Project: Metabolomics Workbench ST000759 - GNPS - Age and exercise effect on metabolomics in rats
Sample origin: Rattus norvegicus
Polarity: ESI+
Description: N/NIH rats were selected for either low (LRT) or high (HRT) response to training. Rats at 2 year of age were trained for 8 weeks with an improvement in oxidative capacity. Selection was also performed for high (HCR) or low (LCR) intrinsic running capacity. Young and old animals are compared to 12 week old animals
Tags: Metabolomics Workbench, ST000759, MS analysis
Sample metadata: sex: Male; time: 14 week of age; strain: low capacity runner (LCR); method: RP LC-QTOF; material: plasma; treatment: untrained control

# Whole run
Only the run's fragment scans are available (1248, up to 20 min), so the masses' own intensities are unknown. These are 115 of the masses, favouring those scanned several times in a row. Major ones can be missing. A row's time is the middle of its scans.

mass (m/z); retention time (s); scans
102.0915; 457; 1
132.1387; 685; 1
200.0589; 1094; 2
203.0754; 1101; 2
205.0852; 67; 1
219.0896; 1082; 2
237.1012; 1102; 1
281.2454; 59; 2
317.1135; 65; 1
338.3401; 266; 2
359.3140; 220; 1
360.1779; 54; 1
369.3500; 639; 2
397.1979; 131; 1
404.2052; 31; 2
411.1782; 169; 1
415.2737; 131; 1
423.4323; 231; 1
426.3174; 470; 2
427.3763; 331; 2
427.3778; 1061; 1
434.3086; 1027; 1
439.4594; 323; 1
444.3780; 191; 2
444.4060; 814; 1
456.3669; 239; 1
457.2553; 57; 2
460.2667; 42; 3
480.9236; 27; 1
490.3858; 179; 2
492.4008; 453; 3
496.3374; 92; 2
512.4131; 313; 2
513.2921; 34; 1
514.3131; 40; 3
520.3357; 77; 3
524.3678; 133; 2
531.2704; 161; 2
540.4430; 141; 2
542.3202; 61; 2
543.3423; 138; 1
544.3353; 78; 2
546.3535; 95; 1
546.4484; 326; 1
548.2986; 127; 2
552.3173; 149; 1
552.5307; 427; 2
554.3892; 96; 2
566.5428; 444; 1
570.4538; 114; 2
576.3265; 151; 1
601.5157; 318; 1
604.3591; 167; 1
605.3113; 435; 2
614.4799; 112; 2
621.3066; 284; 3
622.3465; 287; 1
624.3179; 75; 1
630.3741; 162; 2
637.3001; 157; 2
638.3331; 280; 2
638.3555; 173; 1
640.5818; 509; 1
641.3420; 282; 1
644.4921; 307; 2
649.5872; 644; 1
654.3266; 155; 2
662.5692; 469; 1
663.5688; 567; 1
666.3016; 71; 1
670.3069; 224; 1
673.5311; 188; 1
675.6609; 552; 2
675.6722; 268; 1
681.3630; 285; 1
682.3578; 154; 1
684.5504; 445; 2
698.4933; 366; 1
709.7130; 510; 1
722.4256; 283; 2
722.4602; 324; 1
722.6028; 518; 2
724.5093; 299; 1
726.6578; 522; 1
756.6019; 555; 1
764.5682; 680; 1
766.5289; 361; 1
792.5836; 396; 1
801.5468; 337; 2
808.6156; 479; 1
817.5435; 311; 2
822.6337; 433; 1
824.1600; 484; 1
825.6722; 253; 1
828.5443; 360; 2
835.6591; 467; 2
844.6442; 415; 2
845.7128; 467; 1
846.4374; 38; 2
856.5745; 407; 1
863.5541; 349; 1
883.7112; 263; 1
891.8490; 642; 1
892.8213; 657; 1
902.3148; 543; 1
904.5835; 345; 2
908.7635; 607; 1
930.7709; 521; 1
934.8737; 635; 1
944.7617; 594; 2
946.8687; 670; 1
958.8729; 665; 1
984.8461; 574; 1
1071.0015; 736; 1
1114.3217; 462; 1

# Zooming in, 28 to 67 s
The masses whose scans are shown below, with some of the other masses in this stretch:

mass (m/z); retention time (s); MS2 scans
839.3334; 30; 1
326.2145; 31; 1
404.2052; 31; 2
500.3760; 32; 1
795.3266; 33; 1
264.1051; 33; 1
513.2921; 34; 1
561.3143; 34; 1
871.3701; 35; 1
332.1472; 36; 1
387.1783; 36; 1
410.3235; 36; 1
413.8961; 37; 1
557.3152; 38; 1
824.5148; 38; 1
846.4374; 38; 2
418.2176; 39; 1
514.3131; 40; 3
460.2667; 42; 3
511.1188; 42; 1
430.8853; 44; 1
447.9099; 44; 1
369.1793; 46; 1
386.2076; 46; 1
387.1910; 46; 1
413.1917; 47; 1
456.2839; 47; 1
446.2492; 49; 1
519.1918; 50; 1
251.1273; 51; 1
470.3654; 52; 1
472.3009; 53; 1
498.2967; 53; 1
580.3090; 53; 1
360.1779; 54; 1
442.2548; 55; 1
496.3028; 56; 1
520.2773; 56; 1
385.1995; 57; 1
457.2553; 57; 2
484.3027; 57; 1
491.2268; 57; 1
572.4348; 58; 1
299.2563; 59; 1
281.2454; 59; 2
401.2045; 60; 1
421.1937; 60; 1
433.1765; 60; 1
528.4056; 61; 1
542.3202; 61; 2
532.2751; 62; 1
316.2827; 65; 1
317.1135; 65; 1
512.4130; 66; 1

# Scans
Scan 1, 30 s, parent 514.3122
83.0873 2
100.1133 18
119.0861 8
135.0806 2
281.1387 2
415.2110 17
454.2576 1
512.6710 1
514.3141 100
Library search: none. No confident formula. Low-mass fragments fit 135.0806 C9H11O+, 119.0861 C9H11+.

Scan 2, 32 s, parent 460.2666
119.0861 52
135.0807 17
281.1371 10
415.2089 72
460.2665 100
Ion formula probably C26H38NO6+.
Peaks:
460.2665 C26H38NO6+ precursor
281.1371 C15H21O5+ (C11H17NO lost)
135.0807 C9H11O+
119.0861 C9H11+

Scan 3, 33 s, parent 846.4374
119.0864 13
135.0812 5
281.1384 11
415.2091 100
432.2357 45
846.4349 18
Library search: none. No confident formula. Low-mass fragments fit 135.0812 C9H11O+, 119.0864 C9H11+.

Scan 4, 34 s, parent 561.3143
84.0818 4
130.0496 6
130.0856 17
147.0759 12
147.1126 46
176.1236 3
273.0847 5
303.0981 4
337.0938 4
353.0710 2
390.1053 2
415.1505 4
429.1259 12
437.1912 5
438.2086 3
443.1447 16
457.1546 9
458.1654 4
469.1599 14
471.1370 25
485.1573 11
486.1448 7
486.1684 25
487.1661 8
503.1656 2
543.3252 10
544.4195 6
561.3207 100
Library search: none. No confident formula. Low-mass fragments fit 147.1126 C6H15N2O2+, 147.0759 C5H11N2O3+, 130.0496 C5H8NO3+.

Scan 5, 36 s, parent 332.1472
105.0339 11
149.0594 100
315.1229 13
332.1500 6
[M+NH4]+ of C18H18O5, probably Diethylene glycol dibenzoate, O=C(OCCOCCOC(=O)c1ccccc1)c1ccccc1.
Peaks:
332.1500 C18H22NO5+ precursor
315.1229 C18H19O5+ (NH3 lost)
149.0594 C9H9O2+ (*CCOC(=O)c1ccccc1)
105.0339 C7H5O+ benzoyl
Structure candidates for C18H18O5 [M+NH4]+, most likely first:
Diethylene glycol dibenzoate, O=C(OCCOCCOC(=O)c1ccccc1)c1ccccc1, p=87%
not listed, p=13%

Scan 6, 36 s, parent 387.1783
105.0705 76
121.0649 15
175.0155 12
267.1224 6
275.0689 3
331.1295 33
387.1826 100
Tentatively Cc1ccc(C2OC3COC(c4ccc(C)cc4)OC3C(C(O)CO)O2)cc1 (C22H26O6, [M+H]+).
Peaks:
387.1826 C22H27O6+ precursor
267.1224 C14H19O5+ (C8H8O lost)
121.0649 C8H9O+
105.0705 C8H9+
Structure candidates for C22H26O6 [M+H]+, most likely first:
Cc1ccc(C2OC3COC(c4ccc(C)cc4)OC3C(C(O)CO)O2)cc1, p=51%
Cc1ccc(C2OCC(C(O)C(O)C3COC(c4ccc(C)cc4)O3)O2)cc1, p=5%
not listed, p=44%

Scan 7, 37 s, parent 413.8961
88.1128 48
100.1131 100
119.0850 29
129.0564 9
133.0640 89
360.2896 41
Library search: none. No confident formula. Low-mass fragments fit 119.0850 C9H11+, 88.1128 C5H14N+.

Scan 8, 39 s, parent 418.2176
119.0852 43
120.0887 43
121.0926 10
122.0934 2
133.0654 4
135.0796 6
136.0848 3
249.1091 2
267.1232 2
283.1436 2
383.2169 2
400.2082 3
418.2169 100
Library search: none. Ranked ion formulas (unconfirmed): C18H32N3O8+ 0.11. Low-mass fragments fit 119.0852 C9H11+.

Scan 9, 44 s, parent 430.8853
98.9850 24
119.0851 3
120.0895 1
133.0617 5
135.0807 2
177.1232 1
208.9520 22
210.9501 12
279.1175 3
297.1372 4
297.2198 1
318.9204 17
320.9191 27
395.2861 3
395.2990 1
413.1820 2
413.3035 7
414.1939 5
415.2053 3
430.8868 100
Likely inorganic or metal-containing ion.

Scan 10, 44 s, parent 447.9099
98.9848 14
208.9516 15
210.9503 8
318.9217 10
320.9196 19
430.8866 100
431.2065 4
Likely inorganic or metal-containing ion.

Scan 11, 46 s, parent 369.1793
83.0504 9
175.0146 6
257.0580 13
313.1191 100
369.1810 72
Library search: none. Ranked ion formulas (unconfirmed): C19H30O5P+ 0.45. Mass differences fit C4H8 to 313.1191.

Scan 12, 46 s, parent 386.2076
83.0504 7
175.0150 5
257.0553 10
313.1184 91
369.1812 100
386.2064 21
Ion formula probably C19H33NO5P+.
Peaks:
386.2064 C19H33NO5P+ precursor
369.1812 C19H30O5P+ (NH3 lost)
313.1184 C15H22O5P+ (C4H11N lost)
175.0150 C6H8O4P+

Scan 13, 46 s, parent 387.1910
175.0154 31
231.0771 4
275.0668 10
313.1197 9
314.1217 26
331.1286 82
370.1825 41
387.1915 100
Ion formula probably C21H27N2O5+. This scan alone may not settle the call.
Peaks:
387.1915 C21H27N2O5+ precursor
331.1286 C17H19N2O5+ (C4H8 lost)
313.1197 C17H17N2O4+ (C4H10O lost)
275.0668 C13H11N2O5+ (C8H16 lost)
231.0771 C12H11N2O3+ (C9H16O2 lost)

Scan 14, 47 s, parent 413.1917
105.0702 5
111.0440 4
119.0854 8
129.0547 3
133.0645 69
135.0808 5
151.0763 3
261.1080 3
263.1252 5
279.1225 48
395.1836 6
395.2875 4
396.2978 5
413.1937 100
Likely formula C24H28O6 ([M+H]+, ion C24H29O6+).
Peaks:
413.1937 C24H29O6+ precursor
395.1836 C24H27O5+ (H2O lost)
279.1225 C15H19O5+ (C9H10O lost)
151.0763 C9H11O2+
135.0808 C9H11O+
133.0645 C9H9O+
129.0547 C6H9O3+
119.0854 C9H11+
111.0440 C6H7O2+
105.0702 C8H9+

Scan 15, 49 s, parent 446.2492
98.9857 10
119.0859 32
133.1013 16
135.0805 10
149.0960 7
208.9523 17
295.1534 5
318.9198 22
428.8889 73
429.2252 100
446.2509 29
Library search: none. No confident formula. Mass differences fit NH3 to 429.2252. Low-mass fragments fit 133.1013 C10H13+, 119.0859 C9H11+.

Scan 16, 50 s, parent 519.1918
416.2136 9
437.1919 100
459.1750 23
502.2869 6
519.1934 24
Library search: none. Ranked ion formulas (unconfirmed): C23H32N2NaO10+ 0.30. Mass differences fit C2H4O2 to 459.1750.

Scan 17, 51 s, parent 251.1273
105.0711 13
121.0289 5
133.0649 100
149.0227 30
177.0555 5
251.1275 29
Likely formula C14H18O4 ([M+H]+, ion C14H19O4+).
Peaks:
251.1275 C14H19O4+ precursor
177.0555 C10H9O3+ (C4H10O lost)
149.0227 C8H5O3+ (C6H14O lost)
133.0649 C9H9O+ (C5H10O3 lost)
121.0289 C7H5O2+ (C7H14O2 lost)

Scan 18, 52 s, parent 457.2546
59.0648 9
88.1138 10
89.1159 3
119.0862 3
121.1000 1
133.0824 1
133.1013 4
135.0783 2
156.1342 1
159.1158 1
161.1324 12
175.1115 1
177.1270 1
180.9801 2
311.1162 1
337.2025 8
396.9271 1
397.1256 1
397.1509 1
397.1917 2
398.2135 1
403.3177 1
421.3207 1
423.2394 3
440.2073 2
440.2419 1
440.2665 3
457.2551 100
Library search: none. No confident formula. Low-mass fragments fit 161.1324 C12H17+, 133.1013 C10H13+, 119.0862 C9H11+.

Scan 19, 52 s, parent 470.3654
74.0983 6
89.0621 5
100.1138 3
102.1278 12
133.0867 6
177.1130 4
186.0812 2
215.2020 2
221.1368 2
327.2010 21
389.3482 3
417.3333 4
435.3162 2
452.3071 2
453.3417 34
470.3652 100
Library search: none. No confident formula. Mass differences fit NH3 to 453.3417. Low-mass fragments fit 133.0867 C6H13O3+, 102.1278 C6H16N+.

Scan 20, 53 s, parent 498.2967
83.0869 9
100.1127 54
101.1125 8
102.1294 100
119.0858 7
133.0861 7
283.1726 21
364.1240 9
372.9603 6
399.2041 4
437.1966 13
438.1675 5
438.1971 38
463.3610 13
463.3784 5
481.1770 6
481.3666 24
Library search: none. No confident formula. Low-mass fragments fit 133.0861 C6H13O3+, 119.0858 C9H11+, 100.1127 C6H14N+.

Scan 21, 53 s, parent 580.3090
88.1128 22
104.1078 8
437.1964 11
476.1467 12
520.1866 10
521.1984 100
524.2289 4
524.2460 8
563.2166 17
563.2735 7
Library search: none. No confident formula. Low-mass fragments fit 104.1078 C5H14NO+, 88.1128 C5H14N+.

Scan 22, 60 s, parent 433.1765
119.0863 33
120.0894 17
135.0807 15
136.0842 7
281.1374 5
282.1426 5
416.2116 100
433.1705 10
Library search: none. No confident formula. Low-mass fragments fit 135.0807 C9H11O+, 119.0863 C9H11+.

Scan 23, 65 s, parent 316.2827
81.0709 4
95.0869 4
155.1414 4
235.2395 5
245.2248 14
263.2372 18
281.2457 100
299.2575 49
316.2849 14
Ion formula probably C18H38NO3+. Another ion of the same compound would help confirm this.

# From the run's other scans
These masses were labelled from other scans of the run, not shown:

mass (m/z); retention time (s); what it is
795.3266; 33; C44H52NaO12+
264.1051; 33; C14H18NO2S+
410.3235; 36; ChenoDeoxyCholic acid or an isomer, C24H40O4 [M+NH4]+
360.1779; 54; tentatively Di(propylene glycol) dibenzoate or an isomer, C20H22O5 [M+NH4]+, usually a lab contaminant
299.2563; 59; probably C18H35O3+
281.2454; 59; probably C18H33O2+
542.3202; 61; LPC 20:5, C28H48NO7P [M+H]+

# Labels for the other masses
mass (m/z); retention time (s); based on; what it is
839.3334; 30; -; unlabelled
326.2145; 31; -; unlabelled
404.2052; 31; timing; probably [M+NH4]+ of the molecule that gives 387.1783 (C22H26O6)
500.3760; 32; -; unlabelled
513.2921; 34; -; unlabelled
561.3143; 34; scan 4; unlabelled
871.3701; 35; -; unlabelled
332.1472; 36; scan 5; likely Diethylene glycol dibenzoate, C18H18O5 [M+NH4]+, usually a lab contaminant
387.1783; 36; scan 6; tentatively Cc1ccc(C2OC3COC(c4ccc(C)cc4)OC3C(C(O)CO)O2)cc1, C22H26O6 [M+H]+
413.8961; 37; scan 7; unlabelled
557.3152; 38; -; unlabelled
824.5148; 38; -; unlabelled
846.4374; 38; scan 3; unlabelled
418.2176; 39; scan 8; unlabelled
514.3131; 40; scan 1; unlabelled
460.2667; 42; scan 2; tentatively C26H38NO6+
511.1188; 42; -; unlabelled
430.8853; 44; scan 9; probably an inorganic or metal-containing ion
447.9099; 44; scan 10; probably an inorganic or metal-containing ion
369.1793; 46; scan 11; unlabelled
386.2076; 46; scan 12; tentatively C19H33NO5P+
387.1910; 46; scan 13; tentatively C21H27N2O5+
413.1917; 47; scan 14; probably C24H28O6 [M+H]+
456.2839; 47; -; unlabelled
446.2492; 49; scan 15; unlabelled
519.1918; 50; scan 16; unlabelled
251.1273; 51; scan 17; probably C14H18O4 [M+H]+
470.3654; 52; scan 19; unlabelled
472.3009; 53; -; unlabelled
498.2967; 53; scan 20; unlabelled
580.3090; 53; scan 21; unlabelled
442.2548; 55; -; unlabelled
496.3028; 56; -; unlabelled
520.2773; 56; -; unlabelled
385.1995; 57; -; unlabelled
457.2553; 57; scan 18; unlabelled
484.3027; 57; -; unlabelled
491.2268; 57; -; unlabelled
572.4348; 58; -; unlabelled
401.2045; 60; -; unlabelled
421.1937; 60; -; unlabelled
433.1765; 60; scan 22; unlabelled
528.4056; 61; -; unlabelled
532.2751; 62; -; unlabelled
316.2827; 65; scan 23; tentatively C18H38NO3+
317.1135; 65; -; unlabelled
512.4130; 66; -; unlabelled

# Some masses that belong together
- At 36 s, 2 masses probably come from one molecule, tentatively Cc1ccc(C2OC3COC(c4ccc(C)cc4)OC3C(C(O)CO)O2)cc1 (C22H26O6): 387.1783 [M+H]+ and 404.2052 [M+NH4]+.